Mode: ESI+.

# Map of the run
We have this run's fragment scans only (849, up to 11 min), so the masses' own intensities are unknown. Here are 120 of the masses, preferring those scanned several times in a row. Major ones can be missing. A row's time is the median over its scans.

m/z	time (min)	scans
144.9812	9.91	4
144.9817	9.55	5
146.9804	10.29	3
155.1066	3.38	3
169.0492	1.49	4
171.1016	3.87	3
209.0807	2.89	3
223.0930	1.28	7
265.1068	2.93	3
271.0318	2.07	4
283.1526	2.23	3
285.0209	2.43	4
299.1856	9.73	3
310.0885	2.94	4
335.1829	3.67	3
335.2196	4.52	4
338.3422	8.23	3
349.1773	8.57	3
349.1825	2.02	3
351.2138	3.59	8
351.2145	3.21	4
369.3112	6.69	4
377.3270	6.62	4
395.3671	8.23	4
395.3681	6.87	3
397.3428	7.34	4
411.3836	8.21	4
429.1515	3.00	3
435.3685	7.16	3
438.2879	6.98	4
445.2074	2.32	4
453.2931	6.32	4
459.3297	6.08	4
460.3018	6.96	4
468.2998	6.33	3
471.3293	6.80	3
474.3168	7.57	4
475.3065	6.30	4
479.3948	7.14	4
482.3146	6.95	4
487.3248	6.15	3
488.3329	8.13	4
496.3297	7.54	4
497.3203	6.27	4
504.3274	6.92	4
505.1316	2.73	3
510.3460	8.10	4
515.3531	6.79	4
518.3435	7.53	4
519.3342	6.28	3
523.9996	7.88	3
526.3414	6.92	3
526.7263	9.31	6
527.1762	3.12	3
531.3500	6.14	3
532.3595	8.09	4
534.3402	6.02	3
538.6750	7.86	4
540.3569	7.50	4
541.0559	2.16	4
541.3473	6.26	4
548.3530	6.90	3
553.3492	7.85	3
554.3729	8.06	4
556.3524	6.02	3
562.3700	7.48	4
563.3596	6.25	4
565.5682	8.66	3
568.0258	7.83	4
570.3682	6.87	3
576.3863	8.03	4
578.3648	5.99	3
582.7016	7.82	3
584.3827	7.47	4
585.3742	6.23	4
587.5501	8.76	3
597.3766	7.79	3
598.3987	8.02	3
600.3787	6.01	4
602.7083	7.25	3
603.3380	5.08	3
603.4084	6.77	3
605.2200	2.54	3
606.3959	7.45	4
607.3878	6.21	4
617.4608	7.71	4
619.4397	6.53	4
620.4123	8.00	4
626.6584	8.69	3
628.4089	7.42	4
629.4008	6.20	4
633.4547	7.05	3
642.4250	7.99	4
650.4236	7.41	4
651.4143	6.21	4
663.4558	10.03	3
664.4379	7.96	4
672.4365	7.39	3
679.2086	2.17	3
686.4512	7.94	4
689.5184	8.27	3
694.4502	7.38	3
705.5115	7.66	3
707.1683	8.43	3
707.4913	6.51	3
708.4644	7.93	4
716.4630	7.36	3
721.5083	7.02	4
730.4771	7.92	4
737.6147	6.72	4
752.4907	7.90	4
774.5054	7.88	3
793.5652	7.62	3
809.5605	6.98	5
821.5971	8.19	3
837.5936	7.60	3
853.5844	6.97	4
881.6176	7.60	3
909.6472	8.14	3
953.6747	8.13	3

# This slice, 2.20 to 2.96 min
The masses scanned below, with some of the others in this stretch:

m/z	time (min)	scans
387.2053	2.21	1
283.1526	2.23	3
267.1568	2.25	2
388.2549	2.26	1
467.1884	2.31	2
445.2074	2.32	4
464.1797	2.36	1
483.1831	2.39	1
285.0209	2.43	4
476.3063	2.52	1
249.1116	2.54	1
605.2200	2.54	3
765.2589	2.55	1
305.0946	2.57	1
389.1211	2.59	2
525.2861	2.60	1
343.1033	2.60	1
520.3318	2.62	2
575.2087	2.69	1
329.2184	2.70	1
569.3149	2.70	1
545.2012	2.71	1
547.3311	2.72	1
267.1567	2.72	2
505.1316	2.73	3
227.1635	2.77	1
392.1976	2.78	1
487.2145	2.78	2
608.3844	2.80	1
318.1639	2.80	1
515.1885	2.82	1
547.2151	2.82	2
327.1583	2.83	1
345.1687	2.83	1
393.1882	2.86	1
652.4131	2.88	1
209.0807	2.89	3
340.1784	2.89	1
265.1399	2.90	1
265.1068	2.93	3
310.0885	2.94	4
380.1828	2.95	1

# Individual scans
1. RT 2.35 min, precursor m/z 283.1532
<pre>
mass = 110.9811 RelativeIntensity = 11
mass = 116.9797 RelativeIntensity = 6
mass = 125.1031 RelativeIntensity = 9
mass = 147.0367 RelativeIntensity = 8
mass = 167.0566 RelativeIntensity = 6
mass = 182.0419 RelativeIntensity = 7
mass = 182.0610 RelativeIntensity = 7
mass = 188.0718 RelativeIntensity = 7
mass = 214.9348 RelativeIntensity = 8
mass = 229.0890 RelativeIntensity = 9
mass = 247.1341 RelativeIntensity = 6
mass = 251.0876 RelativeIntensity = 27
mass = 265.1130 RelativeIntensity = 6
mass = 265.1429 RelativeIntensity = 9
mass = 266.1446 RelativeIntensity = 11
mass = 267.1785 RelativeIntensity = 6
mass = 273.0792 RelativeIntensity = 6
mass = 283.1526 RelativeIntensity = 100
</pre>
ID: Ion formula C15H23O5+; adduct and structure open. A better scan would help confirm this.

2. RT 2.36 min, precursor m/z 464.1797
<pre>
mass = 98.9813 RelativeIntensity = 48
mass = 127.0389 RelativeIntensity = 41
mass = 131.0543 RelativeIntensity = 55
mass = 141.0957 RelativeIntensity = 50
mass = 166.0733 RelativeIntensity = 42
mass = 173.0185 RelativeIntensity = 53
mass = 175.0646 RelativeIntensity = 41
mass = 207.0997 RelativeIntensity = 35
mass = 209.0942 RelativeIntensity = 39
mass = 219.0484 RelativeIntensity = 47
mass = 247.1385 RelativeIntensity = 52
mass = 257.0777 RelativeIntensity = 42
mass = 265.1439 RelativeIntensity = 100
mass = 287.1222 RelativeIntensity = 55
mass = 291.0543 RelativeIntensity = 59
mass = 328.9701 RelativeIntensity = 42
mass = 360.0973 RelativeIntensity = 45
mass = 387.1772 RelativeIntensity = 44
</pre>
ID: Fragments with one fitting formula: 127.0389 C6H7O3+.

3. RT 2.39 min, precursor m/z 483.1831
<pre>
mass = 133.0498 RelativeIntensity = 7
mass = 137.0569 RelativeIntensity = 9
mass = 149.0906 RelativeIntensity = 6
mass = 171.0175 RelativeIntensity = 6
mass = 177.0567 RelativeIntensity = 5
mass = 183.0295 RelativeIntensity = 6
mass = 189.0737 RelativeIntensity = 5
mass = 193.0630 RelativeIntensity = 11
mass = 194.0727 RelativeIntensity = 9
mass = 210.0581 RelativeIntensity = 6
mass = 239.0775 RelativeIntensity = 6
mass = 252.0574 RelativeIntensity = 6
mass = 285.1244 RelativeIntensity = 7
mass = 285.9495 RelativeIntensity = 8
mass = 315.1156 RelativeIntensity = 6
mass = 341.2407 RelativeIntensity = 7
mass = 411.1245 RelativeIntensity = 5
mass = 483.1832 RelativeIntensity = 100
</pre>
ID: Ion formula C21H32NaO11+; adduct and structure open. Another ion of the same compound would help confirm this.

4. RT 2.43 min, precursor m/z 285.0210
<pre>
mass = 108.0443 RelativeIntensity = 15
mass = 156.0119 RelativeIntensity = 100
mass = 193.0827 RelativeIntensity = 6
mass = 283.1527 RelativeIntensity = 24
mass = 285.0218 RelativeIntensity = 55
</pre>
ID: [M+H]+ of C10H9ClN4O2S, probably Sulfachloropyridazine, Nc1ccc(S(=O)(=O)Nc2ccc(Cl)nn2)cc1. Class: Benzene and substituted derivatives.
Peak assignments:
- 108.0443 C6H6NO+
- 156.0119 C6H6NO2S+ (piece *S(=O)(=O)c1ccc(N)cc1)
- 285.0218 C10H10ClN4O2S+ precursor
Ranked candidates for C10H9ClN4O2S [M+H]+:
- Sulfachloropyridazine, Nc1ccc(S(=O)(=O)Nc2ccc(Cl)nn2)cc1: 0.74
- Sulfaclozine, Nc1ccc(S(=O)(=O)Nc2cncc(Cl)n2)cc1: 0.15
- none of these: 0.11

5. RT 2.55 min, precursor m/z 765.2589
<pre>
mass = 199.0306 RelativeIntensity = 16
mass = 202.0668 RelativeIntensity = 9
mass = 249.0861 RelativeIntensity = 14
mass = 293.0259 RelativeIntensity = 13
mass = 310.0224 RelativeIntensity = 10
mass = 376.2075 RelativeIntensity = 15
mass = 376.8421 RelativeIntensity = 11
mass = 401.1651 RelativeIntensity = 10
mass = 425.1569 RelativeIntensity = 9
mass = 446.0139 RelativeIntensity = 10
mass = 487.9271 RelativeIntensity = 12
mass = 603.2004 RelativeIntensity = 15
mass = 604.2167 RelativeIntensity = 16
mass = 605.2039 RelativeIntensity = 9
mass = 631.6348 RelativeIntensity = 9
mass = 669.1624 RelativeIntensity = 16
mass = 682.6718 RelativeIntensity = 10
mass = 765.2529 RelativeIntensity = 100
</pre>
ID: Ion formula C34H46NaO18+; adduct and structure open. A better scan would help confirm this.

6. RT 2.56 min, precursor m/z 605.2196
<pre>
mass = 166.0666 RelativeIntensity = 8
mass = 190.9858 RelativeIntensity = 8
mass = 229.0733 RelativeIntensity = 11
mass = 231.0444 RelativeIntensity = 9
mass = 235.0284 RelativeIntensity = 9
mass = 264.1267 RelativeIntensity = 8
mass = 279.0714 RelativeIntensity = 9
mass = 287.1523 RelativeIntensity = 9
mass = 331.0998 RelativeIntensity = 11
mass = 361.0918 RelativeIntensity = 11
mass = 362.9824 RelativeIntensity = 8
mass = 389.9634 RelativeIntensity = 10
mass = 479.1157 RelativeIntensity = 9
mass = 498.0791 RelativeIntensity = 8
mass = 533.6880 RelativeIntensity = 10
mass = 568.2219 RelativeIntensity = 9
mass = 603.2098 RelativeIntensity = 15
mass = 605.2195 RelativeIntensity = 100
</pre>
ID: Ion formula probably C28H38NaO13+. A better scan would help confirm this.

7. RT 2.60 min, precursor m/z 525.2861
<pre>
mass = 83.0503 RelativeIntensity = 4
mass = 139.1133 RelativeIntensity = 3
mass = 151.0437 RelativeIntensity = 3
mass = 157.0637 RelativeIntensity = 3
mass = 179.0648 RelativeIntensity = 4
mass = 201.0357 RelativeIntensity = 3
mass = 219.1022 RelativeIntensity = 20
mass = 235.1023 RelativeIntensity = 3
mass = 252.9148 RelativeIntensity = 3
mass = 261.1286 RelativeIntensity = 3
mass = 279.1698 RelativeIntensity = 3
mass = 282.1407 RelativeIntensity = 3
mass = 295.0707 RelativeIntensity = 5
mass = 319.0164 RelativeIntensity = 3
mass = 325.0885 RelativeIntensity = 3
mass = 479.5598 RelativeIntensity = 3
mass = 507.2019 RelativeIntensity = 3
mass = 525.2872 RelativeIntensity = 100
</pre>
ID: Ion formula probably C22H46NaO12+. Another ion of the same compound would help confirm this.

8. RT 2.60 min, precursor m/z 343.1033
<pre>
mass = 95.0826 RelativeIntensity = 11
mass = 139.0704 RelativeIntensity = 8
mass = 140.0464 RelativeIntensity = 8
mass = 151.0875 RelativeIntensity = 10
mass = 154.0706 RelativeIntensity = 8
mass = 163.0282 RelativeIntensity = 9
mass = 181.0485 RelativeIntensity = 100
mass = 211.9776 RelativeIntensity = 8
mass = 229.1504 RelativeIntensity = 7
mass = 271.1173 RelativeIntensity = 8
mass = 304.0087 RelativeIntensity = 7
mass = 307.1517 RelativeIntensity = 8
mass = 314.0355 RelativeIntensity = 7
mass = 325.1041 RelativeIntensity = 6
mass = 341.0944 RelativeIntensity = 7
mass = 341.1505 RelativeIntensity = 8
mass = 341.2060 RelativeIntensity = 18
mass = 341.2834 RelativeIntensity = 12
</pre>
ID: Likely formula C15H18O9 ([M+H]+, ion C15H19O9+). A better scan would help confirm this.
Peak assignments:
- 181.0485 C9H9O4+
- 271.1173 C13H19O6+ (loss of C2O3)

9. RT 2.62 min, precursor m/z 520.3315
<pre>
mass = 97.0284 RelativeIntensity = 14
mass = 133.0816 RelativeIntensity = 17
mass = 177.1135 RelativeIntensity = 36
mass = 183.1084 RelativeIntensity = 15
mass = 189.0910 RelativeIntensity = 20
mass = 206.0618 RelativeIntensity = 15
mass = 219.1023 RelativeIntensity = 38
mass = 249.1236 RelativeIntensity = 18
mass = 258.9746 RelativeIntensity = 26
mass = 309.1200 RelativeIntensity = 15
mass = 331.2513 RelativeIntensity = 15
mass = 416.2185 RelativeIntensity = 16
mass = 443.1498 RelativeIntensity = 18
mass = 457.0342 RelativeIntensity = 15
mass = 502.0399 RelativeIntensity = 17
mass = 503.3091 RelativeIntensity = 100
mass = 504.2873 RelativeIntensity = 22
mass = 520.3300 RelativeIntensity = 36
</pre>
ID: Ion formula C22H50NO12+; adduct and structure open. A better scan would help confirm this.

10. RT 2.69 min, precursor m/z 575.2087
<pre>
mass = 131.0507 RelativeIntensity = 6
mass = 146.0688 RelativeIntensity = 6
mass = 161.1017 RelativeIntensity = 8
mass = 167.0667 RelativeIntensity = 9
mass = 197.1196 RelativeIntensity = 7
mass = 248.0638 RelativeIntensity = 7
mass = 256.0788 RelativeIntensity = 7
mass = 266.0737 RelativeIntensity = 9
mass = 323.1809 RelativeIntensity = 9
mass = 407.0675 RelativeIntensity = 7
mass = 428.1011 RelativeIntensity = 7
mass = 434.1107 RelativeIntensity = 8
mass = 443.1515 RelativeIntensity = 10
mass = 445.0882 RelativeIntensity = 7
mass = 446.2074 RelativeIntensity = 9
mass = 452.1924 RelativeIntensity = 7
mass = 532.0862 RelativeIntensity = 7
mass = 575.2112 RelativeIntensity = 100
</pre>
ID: Ion formula probably C27H36NaO12+. A better scan would help confirm this.

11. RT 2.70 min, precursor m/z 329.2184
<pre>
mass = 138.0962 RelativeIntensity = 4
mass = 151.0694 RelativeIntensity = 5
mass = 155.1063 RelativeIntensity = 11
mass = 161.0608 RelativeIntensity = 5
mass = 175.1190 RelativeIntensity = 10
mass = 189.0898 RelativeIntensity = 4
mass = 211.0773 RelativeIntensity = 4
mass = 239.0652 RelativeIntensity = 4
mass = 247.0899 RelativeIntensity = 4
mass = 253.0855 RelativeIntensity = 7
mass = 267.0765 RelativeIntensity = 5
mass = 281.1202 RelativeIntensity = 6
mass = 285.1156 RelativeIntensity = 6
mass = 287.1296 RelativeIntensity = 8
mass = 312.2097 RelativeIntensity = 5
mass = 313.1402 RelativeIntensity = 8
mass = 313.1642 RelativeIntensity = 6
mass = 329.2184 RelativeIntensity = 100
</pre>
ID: Ion formula C15H29N4O4+; adduct and structure open. A better scan would help confirm this.

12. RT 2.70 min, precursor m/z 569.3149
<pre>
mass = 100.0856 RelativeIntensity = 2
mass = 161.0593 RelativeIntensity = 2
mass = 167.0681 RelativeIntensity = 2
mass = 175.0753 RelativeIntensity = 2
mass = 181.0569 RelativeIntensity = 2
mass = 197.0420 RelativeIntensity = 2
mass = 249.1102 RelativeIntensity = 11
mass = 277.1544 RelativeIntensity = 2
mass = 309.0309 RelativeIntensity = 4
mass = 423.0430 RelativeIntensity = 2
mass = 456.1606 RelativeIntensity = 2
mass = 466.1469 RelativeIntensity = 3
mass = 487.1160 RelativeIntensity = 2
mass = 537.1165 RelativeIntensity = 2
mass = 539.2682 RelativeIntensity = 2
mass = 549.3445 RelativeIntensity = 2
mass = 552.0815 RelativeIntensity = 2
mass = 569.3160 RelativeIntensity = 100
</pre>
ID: Ion formula probably C24H50NaO13+. Another ion of the same compound would help confirm this.

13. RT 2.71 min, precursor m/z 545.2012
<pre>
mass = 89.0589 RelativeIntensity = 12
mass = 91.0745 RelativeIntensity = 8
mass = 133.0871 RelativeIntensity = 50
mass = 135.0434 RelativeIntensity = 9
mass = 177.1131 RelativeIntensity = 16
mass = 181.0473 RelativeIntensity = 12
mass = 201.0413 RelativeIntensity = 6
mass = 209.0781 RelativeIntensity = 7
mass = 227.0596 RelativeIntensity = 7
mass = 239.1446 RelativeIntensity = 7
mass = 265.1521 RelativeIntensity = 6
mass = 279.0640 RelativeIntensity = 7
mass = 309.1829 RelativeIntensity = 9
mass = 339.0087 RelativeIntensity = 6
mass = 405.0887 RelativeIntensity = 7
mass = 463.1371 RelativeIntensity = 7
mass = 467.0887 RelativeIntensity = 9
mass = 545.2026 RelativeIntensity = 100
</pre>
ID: Fragments with one fitting formula: 91.0745 C4H11O2+, 89.0589 C4H9O2+. Possible markers: 89.0589 (polyethylene glycol unit).

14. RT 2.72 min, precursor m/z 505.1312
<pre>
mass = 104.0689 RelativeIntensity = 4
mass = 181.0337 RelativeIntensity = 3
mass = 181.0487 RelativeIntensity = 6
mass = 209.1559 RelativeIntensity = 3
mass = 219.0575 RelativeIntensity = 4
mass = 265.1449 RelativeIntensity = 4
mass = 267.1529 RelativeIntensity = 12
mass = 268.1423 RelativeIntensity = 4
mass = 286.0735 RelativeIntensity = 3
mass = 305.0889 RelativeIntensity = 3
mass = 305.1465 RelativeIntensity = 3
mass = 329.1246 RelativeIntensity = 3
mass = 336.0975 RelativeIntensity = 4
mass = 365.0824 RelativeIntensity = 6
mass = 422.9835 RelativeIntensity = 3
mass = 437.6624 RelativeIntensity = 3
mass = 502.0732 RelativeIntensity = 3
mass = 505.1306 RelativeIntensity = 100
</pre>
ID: Ion formula probably C22H26NaO12+. A better scan would help confirm this.

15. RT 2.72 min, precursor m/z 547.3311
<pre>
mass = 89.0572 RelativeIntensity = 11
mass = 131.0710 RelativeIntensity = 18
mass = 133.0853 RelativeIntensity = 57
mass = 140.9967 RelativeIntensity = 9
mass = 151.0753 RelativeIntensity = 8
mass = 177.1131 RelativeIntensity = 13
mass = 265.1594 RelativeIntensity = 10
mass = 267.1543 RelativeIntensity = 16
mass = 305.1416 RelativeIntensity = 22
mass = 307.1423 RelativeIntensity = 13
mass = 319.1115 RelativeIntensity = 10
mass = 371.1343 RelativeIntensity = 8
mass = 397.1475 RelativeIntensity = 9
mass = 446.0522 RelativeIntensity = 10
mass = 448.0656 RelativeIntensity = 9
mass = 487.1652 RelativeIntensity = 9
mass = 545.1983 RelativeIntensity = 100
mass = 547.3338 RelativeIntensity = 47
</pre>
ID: Ion formula C24H51O13+; adduct and structure open. A better scan would help confirm this.

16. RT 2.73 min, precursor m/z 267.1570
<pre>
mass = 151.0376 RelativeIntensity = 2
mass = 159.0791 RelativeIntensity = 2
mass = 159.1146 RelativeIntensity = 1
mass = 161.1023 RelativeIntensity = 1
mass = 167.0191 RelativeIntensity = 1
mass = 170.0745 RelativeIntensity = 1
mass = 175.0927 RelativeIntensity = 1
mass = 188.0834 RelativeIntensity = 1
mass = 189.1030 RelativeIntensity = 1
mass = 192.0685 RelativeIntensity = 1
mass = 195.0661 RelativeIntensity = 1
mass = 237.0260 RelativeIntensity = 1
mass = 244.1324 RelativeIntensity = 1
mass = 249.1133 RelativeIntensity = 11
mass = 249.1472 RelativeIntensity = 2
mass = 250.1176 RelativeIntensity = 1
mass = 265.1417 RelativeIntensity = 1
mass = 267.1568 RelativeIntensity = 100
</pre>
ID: Ion formula probably C13H24NaO4+. A better scan would help confirm this.

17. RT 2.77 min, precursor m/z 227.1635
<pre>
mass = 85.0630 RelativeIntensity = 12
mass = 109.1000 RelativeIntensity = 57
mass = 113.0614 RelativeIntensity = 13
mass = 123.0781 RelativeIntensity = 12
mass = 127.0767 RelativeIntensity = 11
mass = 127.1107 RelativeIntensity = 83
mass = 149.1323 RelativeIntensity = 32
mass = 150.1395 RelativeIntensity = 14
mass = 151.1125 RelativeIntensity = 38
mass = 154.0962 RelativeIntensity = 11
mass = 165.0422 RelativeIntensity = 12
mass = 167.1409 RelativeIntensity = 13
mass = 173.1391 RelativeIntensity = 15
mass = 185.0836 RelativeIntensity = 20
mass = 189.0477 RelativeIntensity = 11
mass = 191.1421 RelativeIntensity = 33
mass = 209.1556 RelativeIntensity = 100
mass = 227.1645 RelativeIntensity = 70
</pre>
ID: Ion formula probably C13H23O3+.

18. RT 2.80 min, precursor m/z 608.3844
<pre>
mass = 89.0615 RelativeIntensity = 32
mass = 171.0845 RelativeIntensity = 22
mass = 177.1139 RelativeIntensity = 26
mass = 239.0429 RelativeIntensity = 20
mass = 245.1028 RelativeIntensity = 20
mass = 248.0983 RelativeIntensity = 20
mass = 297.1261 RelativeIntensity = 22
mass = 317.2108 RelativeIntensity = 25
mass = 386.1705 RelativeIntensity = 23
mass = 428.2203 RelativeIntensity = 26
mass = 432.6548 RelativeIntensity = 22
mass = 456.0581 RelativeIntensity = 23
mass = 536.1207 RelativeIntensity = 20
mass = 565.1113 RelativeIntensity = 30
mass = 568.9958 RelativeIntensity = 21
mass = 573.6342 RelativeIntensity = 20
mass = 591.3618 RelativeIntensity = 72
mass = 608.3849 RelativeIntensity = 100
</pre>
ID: Ion formula C26H58NO14+; adduct and structure open. A better scan would help confirm this. Much of the strong signal is not assigned to this ion.

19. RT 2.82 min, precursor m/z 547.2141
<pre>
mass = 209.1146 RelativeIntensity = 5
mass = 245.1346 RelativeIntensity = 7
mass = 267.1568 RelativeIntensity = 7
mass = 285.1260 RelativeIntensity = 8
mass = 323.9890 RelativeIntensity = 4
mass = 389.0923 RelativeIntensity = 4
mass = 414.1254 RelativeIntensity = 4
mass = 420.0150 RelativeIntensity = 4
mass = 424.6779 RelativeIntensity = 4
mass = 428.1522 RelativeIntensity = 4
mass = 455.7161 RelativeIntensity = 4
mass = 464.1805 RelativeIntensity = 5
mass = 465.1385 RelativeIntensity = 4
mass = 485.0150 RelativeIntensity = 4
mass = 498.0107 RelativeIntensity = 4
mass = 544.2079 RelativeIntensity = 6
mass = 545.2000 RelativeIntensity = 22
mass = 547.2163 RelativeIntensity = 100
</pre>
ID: Ion formula probably C26H36NaO11+.

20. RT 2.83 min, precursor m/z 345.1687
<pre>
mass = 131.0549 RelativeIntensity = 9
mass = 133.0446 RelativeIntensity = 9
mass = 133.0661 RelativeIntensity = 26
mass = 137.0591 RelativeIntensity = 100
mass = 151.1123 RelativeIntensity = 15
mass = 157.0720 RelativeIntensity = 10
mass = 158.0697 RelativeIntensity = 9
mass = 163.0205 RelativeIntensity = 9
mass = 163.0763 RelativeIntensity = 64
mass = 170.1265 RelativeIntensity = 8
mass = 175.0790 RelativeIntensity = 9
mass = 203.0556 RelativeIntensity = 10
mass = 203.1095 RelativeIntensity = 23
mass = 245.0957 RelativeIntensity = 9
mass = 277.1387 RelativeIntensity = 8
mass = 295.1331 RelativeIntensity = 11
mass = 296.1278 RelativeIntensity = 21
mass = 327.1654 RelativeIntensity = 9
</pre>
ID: Ion formula C20H25O5+; adduct and structure open.

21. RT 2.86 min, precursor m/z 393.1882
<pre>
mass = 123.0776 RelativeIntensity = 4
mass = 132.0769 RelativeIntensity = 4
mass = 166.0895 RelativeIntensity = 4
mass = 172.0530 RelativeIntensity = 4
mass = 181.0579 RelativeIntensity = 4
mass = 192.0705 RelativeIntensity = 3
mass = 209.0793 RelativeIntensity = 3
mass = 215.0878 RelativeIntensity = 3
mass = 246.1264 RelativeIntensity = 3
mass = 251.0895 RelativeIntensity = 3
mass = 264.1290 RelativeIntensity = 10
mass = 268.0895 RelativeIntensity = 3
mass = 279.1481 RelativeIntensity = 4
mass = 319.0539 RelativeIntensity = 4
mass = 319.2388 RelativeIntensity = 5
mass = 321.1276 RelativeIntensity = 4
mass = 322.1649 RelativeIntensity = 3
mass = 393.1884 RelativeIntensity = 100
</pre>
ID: Ion formula C19H30NaO7+; adduct and structure open. Another ion of the same compound would help confirm this.

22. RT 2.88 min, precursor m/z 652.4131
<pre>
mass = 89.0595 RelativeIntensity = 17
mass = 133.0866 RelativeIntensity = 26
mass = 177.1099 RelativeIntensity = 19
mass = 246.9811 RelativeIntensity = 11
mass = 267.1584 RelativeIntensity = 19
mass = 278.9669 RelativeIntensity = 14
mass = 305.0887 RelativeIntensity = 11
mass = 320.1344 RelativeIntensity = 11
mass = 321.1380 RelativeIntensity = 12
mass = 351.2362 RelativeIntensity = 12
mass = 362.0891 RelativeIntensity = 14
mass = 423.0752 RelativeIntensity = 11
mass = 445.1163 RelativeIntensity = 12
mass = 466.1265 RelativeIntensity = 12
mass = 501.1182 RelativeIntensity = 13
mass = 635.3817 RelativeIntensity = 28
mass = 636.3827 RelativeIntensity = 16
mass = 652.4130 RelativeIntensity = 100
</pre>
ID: Ion formula C28H62NO15+; adduct and structure open. A better scan would help confirm this.

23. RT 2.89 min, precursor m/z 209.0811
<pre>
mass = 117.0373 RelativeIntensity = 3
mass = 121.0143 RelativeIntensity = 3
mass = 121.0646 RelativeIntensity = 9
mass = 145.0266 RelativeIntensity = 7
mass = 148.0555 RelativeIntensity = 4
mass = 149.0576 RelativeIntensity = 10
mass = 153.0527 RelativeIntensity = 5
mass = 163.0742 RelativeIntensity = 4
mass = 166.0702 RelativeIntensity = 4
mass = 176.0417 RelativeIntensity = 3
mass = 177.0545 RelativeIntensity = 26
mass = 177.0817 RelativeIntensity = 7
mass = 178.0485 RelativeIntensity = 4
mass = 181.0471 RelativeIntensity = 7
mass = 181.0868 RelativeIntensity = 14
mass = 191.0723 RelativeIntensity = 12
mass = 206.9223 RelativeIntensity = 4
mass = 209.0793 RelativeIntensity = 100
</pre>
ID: Ion formula C11H13O4+; adduct and structure open.

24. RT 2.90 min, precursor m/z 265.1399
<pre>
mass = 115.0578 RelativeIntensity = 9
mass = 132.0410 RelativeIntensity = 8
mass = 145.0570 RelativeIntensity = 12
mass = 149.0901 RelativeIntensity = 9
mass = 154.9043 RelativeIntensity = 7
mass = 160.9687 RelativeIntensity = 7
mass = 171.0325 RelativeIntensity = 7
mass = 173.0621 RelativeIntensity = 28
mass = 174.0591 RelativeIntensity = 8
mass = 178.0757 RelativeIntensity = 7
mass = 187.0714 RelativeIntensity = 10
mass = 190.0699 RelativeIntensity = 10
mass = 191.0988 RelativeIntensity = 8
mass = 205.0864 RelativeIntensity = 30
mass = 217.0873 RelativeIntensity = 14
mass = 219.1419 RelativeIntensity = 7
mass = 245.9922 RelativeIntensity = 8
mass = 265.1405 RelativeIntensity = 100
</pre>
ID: Ion formula probably C13H22NaO4+. A better scan would help confirm this.

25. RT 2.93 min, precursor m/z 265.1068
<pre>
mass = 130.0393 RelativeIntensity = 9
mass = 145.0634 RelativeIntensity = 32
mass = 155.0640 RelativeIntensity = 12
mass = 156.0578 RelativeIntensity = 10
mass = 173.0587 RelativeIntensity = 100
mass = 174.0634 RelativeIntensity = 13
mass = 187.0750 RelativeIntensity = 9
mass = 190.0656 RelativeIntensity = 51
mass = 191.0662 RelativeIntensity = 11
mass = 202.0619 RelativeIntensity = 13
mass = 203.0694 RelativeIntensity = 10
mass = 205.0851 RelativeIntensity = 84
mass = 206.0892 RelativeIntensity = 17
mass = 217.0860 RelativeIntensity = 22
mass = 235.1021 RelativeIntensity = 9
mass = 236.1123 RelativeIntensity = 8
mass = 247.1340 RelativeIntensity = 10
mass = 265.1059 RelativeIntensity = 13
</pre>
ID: Ion formula C14H17O5+; adduct and structure open. A better scan would help confirm this.
Peak assignments:
- 173.0587 C11H9O2+ (loss of C3H8O3)
- 187.0750 C12H11O2+ (loss of C2H6O3)
- 202.0619 C12H10O3+•
- 203.0694 C12H11O3+ (loss of C2H6O2)
- 205.0851 C12H13O3+ (loss of C2H4O2)
- 217.0860 C13H13O3+ (loss of CH4O2)
- 265.1059 C14H17O5+ precursor

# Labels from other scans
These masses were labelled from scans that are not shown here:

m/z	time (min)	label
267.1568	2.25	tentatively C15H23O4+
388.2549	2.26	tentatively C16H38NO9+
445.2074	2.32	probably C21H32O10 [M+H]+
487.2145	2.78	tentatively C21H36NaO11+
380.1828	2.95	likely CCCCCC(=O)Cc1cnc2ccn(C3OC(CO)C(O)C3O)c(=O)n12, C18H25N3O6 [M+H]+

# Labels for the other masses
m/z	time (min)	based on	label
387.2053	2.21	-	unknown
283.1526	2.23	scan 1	probably C15H23O5+
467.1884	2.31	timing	probably [M+Na]+ of the molecule that gives 445.2074 (C21H32O10)
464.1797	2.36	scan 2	unknown
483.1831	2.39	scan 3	probably C21H32NaO11+
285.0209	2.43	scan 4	likely Sulfachloropyridazine, C10H9ClN4O2S [M+H]+, often an added standard
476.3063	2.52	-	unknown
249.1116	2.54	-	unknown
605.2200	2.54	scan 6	tentatively C28H38NaO13+
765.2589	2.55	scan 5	probably C34H46NaO18+
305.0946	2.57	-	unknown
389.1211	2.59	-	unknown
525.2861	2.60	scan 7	tentatively C22H46NaO12+
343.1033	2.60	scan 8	probably C15H18O9 [M+H]+
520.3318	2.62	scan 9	probably C22H50NO12+
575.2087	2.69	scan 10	tentatively C27H36NaO12+
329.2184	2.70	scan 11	probably C15H29N4O4+
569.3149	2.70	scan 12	tentatively C24H50NaO13+
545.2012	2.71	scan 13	unknown
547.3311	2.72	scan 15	probably C24H51O13+
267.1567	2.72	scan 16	tentatively C13H24NaO4+
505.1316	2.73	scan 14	tentatively C22H26NaO12+
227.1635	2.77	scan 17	tentatively C13H23O3+
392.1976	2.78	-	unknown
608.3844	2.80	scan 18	probably C26H58NO14+ (the spectrum may be mixed)
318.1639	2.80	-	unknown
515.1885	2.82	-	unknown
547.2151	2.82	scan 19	tentatively C26H36NaO11+
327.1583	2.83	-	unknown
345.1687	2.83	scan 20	probably C20H25O5+
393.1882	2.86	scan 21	probably C19H30NaO7+
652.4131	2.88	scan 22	probably C28H62NO15+
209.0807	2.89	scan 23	probably C11H13O4+
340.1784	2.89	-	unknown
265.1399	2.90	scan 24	tentatively C13H22NaO4+
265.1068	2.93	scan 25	probably C14H17O5+
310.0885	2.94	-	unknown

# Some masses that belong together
- At 2.32 min, 2 masses probably come from one molecule, C21H32O10: 445.2074 [M+H]+ and 467.1884 [M+Na]+.